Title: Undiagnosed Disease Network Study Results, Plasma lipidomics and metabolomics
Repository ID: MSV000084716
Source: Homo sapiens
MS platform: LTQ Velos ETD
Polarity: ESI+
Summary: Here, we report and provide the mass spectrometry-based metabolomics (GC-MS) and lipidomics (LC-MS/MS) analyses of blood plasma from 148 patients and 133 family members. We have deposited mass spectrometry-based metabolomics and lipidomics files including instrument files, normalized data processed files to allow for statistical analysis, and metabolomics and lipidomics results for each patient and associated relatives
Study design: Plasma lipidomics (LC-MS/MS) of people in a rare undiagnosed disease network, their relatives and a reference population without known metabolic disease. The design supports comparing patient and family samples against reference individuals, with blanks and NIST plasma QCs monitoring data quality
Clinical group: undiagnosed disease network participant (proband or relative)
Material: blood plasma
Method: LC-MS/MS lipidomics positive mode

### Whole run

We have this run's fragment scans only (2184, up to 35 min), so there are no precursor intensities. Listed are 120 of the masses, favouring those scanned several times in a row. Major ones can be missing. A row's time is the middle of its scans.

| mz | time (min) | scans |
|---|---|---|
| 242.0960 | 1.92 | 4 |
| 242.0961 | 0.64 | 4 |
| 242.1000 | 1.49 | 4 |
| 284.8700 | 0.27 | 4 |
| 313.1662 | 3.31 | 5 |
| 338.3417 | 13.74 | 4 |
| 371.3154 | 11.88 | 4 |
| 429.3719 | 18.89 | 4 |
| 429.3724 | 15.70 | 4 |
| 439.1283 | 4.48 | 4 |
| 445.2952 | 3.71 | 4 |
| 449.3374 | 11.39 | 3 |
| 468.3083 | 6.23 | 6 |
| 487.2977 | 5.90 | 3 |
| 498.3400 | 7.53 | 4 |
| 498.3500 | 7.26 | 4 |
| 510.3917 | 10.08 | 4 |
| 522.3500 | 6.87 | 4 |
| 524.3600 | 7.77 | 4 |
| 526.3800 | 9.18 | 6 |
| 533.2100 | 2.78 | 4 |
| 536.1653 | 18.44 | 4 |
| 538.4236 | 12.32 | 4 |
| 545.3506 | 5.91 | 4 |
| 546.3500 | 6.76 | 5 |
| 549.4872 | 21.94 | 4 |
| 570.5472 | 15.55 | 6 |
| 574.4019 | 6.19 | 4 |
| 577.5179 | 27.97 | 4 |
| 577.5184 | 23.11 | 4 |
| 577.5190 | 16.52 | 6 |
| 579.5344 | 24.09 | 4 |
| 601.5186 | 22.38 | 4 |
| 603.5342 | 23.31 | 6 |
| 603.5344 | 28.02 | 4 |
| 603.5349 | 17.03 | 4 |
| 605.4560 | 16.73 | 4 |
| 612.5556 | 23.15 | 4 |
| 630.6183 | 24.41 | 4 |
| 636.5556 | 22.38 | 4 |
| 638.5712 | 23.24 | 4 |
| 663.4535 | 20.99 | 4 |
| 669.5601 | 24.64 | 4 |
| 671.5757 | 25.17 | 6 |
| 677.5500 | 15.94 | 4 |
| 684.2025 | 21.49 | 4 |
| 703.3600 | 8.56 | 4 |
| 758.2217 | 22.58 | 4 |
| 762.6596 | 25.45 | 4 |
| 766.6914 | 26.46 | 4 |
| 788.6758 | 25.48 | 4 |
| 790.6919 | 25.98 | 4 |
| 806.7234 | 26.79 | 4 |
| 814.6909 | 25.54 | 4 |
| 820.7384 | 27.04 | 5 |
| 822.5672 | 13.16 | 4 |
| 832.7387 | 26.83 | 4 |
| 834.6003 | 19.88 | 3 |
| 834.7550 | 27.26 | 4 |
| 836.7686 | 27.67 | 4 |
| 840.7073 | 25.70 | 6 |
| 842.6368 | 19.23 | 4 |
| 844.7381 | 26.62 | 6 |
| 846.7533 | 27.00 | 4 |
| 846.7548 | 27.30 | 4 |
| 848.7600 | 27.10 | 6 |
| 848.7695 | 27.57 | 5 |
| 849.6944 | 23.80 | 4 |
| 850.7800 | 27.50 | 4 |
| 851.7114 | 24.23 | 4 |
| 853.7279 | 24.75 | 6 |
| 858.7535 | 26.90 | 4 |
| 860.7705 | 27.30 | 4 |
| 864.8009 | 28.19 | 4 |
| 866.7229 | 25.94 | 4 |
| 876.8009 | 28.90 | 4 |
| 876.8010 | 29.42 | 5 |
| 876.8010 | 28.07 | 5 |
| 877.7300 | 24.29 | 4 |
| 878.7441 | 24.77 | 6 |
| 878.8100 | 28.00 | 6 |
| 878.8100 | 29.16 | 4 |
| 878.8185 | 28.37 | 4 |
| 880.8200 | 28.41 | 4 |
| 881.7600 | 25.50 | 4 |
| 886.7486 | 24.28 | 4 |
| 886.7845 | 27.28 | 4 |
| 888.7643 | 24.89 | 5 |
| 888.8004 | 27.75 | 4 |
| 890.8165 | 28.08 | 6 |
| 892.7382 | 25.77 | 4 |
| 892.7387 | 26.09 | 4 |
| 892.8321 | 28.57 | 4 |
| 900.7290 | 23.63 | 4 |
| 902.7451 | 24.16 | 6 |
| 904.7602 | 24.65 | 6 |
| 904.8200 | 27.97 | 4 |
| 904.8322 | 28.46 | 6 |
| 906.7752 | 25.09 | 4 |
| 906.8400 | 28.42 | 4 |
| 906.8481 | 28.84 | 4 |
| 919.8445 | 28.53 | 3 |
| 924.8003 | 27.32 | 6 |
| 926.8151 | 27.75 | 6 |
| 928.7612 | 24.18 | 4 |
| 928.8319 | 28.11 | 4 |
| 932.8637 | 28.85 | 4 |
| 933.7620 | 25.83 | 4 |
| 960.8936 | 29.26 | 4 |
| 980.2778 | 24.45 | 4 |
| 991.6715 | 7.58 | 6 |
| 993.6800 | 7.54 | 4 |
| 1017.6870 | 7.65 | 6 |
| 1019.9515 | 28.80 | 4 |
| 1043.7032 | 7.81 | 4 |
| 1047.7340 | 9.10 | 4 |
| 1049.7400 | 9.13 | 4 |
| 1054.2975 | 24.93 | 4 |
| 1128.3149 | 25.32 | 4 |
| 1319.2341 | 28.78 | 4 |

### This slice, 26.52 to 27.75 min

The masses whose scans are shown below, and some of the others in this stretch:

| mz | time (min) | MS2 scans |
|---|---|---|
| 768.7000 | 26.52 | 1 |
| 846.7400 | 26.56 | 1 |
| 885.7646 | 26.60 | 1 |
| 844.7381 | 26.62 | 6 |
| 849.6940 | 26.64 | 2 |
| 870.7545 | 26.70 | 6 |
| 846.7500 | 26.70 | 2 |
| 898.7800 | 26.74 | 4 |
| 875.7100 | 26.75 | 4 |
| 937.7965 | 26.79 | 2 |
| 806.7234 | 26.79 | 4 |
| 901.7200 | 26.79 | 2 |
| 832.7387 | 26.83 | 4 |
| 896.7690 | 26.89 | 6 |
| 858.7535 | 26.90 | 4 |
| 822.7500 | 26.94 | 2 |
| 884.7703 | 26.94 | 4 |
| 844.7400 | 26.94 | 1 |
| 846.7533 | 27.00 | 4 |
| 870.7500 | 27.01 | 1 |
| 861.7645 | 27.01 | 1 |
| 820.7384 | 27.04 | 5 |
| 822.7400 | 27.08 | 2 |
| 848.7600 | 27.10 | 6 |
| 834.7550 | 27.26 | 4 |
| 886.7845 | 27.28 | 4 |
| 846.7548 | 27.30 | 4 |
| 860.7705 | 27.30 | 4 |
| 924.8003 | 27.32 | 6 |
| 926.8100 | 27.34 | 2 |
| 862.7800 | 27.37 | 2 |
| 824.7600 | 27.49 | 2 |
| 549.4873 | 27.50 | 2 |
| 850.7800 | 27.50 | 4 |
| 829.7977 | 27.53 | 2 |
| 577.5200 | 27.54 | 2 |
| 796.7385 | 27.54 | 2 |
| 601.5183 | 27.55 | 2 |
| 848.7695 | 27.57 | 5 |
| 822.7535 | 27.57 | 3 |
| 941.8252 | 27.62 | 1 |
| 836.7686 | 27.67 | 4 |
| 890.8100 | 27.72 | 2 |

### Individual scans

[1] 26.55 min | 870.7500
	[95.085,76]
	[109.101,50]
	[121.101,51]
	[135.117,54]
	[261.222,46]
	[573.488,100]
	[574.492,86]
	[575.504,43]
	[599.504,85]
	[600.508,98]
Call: triacylglycerol; TG 52:5; C55H96O6; [M+NH4]+. Only the total of carbons and double bonds is known.
Peak formulas, by exact mass:
m/z 95.085 C7H11+
m/z 109.101 C8H13+
m/z 121.101 C9H13+
m/z 135.117 C10H15+
m/z 261.222 C18H29O+
m/z 573.488 C37H65O4+
m/z 575.504 C37H67O4+
m/z 599.504 C39H67O4+

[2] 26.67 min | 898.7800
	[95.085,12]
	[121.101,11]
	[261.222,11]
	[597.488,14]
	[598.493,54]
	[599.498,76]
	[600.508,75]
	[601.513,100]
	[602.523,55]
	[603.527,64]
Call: Best ion formula, uncertain: C57H102NO6+. The selected precursor is its M+2 isotope peak.

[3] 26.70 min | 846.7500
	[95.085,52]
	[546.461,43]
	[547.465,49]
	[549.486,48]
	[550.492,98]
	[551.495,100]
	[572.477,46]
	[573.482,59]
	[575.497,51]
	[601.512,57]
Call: By mass alone: 95.085 C7H11+. No formula scored well. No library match.

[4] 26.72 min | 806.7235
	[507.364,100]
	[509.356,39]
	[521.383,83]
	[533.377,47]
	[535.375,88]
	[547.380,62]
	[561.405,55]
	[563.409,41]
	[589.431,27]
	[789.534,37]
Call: Composition C50H96NO6+; not identified further. A better scan would help confirm this. Some main peaks are unassigned, so the spectrum may be mixed.

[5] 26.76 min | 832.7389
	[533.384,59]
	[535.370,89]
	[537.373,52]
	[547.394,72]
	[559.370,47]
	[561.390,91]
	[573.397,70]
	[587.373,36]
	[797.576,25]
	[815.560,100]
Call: Best ion formula, uncertain: C52H98NO6+. Some main peaks are unassigned, so the spectrum may be mixed.

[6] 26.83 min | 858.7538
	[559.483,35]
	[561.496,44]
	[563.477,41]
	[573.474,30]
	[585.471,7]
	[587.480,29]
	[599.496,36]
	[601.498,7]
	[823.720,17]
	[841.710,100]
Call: Composition C54H100NO6+; not identified further. A better scan would help confirm this.

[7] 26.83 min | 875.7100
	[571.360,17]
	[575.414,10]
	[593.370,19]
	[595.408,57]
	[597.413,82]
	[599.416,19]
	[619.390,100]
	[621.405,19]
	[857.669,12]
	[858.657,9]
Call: This mass peaks at the same time as that of scan 1, and the two masses fit one molecule, C55H96O6, as [M+NH4]+ there and [M+Na]+ here. The ion is then C55H96NaO6+.

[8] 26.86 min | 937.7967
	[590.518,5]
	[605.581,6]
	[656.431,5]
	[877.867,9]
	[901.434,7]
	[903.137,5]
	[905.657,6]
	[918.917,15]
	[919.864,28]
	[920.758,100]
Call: Best ion formula, uncertain: C59H105N2O6+. Another ion of the same compound would help confirm this.

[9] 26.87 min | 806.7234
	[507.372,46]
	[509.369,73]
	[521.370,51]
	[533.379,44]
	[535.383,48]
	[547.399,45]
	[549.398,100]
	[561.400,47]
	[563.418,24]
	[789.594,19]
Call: Composition C50H96NO6+; not identified further. A better scan would help confirm this. Some main peaks are unassigned, so the spectrum may be mixed.

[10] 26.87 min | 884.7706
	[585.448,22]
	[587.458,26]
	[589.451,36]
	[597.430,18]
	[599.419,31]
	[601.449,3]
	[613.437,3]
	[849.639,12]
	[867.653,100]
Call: Best ion formula, uncertain: C56H102NO6+. Some main peaks are unassigned, so the spectrum may be mixed.

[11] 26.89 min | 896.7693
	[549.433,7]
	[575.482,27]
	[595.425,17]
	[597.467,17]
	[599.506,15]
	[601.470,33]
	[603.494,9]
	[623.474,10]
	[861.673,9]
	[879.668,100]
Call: Composition C57H102NO6+; not identified further. Some main peaks are unassigned, so the spectrum may be mixed.

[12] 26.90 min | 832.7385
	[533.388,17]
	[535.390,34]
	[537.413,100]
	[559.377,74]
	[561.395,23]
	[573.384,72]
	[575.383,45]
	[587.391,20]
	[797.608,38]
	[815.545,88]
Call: Best ion formula, uncertain: C52H98NO6+.

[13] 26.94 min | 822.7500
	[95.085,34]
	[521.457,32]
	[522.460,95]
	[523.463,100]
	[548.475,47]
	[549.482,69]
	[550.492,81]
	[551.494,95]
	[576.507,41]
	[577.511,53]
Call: Best ion formula, uncertain: C51H100NO6+. The call may need more than this one scan.

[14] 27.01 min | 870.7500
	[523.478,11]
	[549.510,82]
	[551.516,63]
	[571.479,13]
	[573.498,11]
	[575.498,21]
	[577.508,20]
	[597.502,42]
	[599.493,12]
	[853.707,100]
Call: Best ion formula, uncertain: C55H100NO6+. A better scan would help confirm this.

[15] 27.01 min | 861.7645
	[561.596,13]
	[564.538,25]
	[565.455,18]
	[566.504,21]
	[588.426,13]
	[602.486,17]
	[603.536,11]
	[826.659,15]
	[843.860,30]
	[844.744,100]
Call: Composition C53H101N2O6+; not identified further. Another ion of the same compound would help confirm this.

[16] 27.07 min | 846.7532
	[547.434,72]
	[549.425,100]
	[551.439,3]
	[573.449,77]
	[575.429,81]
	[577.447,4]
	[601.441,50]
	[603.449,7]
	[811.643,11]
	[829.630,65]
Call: Composition C53H100NO6+; not identified further. A better scan would help confirm this. Some main peaks are unassigned, so the spectrum may be mixed.

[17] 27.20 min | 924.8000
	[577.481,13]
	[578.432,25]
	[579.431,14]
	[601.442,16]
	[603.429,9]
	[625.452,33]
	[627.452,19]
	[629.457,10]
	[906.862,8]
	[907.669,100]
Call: Best ion formula, uncertain: C59H106NO6+. Some main peaks are unassigned, so the spectrum may be mixed.

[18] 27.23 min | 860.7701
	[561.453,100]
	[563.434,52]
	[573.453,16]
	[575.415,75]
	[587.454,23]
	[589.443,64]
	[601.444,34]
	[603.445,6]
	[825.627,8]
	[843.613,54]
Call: Best ion formula, uncertain: C54H102NO6+.

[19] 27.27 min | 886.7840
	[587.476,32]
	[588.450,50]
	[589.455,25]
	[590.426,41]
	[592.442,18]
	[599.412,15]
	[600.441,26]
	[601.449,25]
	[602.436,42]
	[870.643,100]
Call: Best ion formula, uncertain: C56H104NO6+. Some main peaks are unassigned, so the spectrum may be mixed.

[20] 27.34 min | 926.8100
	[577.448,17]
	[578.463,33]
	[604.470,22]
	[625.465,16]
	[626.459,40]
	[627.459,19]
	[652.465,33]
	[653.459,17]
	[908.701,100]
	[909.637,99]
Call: Best ion formula, uncertain: C59H106NO6+. The selected precursor is its M+2 isotope peak.

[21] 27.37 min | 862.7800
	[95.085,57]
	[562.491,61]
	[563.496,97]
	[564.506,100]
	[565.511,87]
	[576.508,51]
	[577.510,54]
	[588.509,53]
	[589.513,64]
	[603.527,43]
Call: Best ion formula, uncertain: C54H102NO6+. The selected precursor is its M+2 isotope peak.

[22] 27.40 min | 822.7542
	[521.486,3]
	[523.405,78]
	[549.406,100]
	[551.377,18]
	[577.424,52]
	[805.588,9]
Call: Best ion formula, uncertain: C51H100NO6+. A better scan would help confirm this. Some main peaks are unassigned, so the spectrum may be mixed.

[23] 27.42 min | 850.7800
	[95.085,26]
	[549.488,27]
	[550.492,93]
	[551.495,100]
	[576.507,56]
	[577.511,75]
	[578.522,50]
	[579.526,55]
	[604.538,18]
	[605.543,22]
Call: Best ion formula, uncertain: C53H102NO6+. The selected precursor is its M+2 isotope peak.

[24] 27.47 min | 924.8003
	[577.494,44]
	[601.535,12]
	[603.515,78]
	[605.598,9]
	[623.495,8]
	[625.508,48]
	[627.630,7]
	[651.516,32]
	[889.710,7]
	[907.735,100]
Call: Best ion formula, uncertain: C59H106NO6+. Some main peaks are unassigned, so the spectrum may be mixed.

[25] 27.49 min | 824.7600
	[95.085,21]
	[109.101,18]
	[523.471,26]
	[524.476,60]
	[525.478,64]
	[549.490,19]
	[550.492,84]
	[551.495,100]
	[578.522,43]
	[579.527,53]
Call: Best ion formula, uncertain: C51H100NO6+. The selected precursor is its M+2 isotope peak.

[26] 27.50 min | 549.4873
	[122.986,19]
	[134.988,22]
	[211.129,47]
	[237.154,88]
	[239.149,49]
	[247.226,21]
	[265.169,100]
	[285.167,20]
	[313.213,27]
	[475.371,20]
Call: Composition C35H65O4+; not identified further. A better scan would help confirm this. Some main peaks are unassigned, so the spectrum may be mixed.

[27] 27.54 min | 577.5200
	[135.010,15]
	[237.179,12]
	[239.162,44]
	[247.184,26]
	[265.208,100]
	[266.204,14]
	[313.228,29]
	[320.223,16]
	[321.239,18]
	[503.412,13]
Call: Composition C37H69O4+; not identified further. A better scan would help confirm this. Some main peaks are unassigned, so the spectrum may be mixed.

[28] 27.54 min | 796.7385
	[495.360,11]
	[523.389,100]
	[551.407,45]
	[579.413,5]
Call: Best ion formula, uncertain: C49H98NO6+. Some main peaks are unassigned, so the spectrum may be mixed.

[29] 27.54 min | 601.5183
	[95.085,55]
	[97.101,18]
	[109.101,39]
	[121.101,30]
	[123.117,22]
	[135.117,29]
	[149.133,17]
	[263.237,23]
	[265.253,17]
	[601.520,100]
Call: Best ion formula, uncertain: C39H69O4+. Confidence 0.85.
Peak formulas, by exact mass:
m/z 95.085 C7H11+
m/z 97.101 C7H13+
m/z 109.101 C8H13+
m/z 121.101 C9H13+
m/z 123.117 C9H15+
m/z 135.117 C10H15+
m/z 149.133 C11H17+
m/z 263.237 C18H31O+
m/z 265.253 C18H33O+
m/z 601.520 C39H69O4+ (precursor)

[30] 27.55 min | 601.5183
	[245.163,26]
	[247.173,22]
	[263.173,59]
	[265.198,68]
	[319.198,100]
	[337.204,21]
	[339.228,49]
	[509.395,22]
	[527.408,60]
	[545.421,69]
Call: Best ion formula, uncertain: C39H69O4+. A better scan would help confirm this. Some main peaks are unassigned, so the spectrum may be mixed.

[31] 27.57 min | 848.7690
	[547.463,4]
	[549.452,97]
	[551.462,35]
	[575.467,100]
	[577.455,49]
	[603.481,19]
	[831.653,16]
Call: Best ion formula, uncertain: C53H102NO6+. Some main peaks are unassigned, so the spectrum may be mixed.

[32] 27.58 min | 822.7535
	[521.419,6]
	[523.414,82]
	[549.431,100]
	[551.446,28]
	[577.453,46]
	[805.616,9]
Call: Best ion formula, uncertain: C51H100NO6+. A better scan would help confirm this. Some main peaks are unassigned, so the spectrum may be mixed.

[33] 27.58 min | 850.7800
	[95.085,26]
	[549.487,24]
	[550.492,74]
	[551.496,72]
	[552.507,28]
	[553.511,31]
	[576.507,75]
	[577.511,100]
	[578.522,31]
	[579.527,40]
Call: Best ion formula, uncertain: C53H102NO6+. The selected precursor is its M+2 isotope peak.

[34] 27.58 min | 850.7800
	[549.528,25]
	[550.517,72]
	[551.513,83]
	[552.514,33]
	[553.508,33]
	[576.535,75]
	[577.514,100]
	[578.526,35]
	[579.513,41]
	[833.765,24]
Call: Best ion formula, uncertain: C53H102NO6+. The selected precursor is its M+2 isotope peak.

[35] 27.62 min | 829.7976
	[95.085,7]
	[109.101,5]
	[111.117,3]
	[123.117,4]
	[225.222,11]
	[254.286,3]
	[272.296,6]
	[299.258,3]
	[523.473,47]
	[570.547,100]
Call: By mass alone: 109.101 C8H13+, 95.085 C7H11+. No formula scored well. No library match.

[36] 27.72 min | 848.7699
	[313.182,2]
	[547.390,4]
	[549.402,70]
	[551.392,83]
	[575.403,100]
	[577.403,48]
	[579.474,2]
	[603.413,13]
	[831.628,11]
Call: Best ion formula, uncertain: C53H102NO6+. Some main peaks are unassigned, so the spectrum may be mixed.

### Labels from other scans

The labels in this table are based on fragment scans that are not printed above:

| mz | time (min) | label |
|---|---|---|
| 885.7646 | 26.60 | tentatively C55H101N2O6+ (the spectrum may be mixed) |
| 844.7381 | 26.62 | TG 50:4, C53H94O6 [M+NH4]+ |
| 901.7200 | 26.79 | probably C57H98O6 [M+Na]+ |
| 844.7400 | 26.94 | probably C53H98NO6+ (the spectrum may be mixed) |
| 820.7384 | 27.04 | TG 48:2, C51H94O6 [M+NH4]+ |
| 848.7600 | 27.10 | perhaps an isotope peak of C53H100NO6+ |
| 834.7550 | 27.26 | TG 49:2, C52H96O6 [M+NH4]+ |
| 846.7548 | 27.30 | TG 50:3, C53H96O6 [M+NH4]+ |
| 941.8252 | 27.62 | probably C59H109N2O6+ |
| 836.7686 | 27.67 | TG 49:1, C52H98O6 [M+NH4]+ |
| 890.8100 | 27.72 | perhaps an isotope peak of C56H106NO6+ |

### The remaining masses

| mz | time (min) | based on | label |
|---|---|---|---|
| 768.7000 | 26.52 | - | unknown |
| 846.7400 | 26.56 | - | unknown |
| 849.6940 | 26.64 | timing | probably [M+Na]+ of the molecule that gives 844.7381 (TG 50:4) |
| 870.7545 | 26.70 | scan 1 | TG 52:5, C55H96O6 [M+NH4]+ |
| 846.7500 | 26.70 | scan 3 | unknown |
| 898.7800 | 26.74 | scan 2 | perhaps an isotope peak of C57H102NO6+ |
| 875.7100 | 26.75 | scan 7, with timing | probably [M+Na]+ of the molecule that gives 870.7545 (TG 52:5) |
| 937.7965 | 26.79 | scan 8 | tentatively C59H105N2O6+ |
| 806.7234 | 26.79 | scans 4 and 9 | probably C50H96NO6+ (the spectrum may be mixed) |
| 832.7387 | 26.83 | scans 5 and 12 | tentatively C52H98NO6+ (the spectrum may be mixed) |
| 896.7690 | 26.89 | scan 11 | probably C57H102NO6+ (the spectrum may be mixed) |
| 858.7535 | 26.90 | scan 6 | probably C54H100NO6+ |
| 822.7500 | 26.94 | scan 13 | tentatively C51H100NO6+ |
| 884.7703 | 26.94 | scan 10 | tentatively C56H102NO6+ (the spectrum may be mixed) |
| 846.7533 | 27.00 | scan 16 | probably C53H100NO6+ (the spectrum may be mixed) |
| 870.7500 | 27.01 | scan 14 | tentatively C55H100NO6+ |
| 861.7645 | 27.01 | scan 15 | probably C53H101N2O6+ |
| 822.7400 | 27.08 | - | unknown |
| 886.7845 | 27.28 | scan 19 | tentatively C56H104NO6+ (the spectrum may be mixed) |
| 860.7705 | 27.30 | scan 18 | tentatively C54H102NO6+ |
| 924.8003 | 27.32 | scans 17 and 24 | tentatively C59H106NO6+ (the spectrum may be mixed) |
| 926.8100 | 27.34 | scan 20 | perhaps an isotope peak of C59H106NO6+ |
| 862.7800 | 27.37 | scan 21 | perhaps an isotope peak of C54H102NO6+ |
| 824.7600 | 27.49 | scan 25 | perhaps an isotope peak of C51H100NO6+ |
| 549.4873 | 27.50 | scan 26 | probably C35H65O4+ (the spectrum may be mixed) |
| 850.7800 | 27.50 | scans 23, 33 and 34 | perhaps an isotope peak of C53H102NO6+ |
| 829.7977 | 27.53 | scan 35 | unknown |
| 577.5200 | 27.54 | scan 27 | probably C37H69O4+ (the spectrum may be mixed) |
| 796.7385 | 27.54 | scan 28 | tentatively C49H98NO6+ (the spectrum may be mixed) |
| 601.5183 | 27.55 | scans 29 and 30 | tentatively C39H69O4+ |
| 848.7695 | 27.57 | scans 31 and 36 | tentatively C53H102NO6+ (the spectrum may be mixed) |
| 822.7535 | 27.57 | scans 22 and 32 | tentatively C51H100NO6+ (the spectrum may be mixed) |

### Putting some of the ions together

- At 26.62 min, 2 masses probably come from one molecule, TG 50:4 (C53H94O6): 844.7381 [M+NH4]+ and 849.6940 [M+Na]+.
- At 26.70 min, 2 masses probably come from one molecule, TG 52:5 (C55H96O6): 870.7545 [M+NH4]+ and 875.7100 [M+Na]+.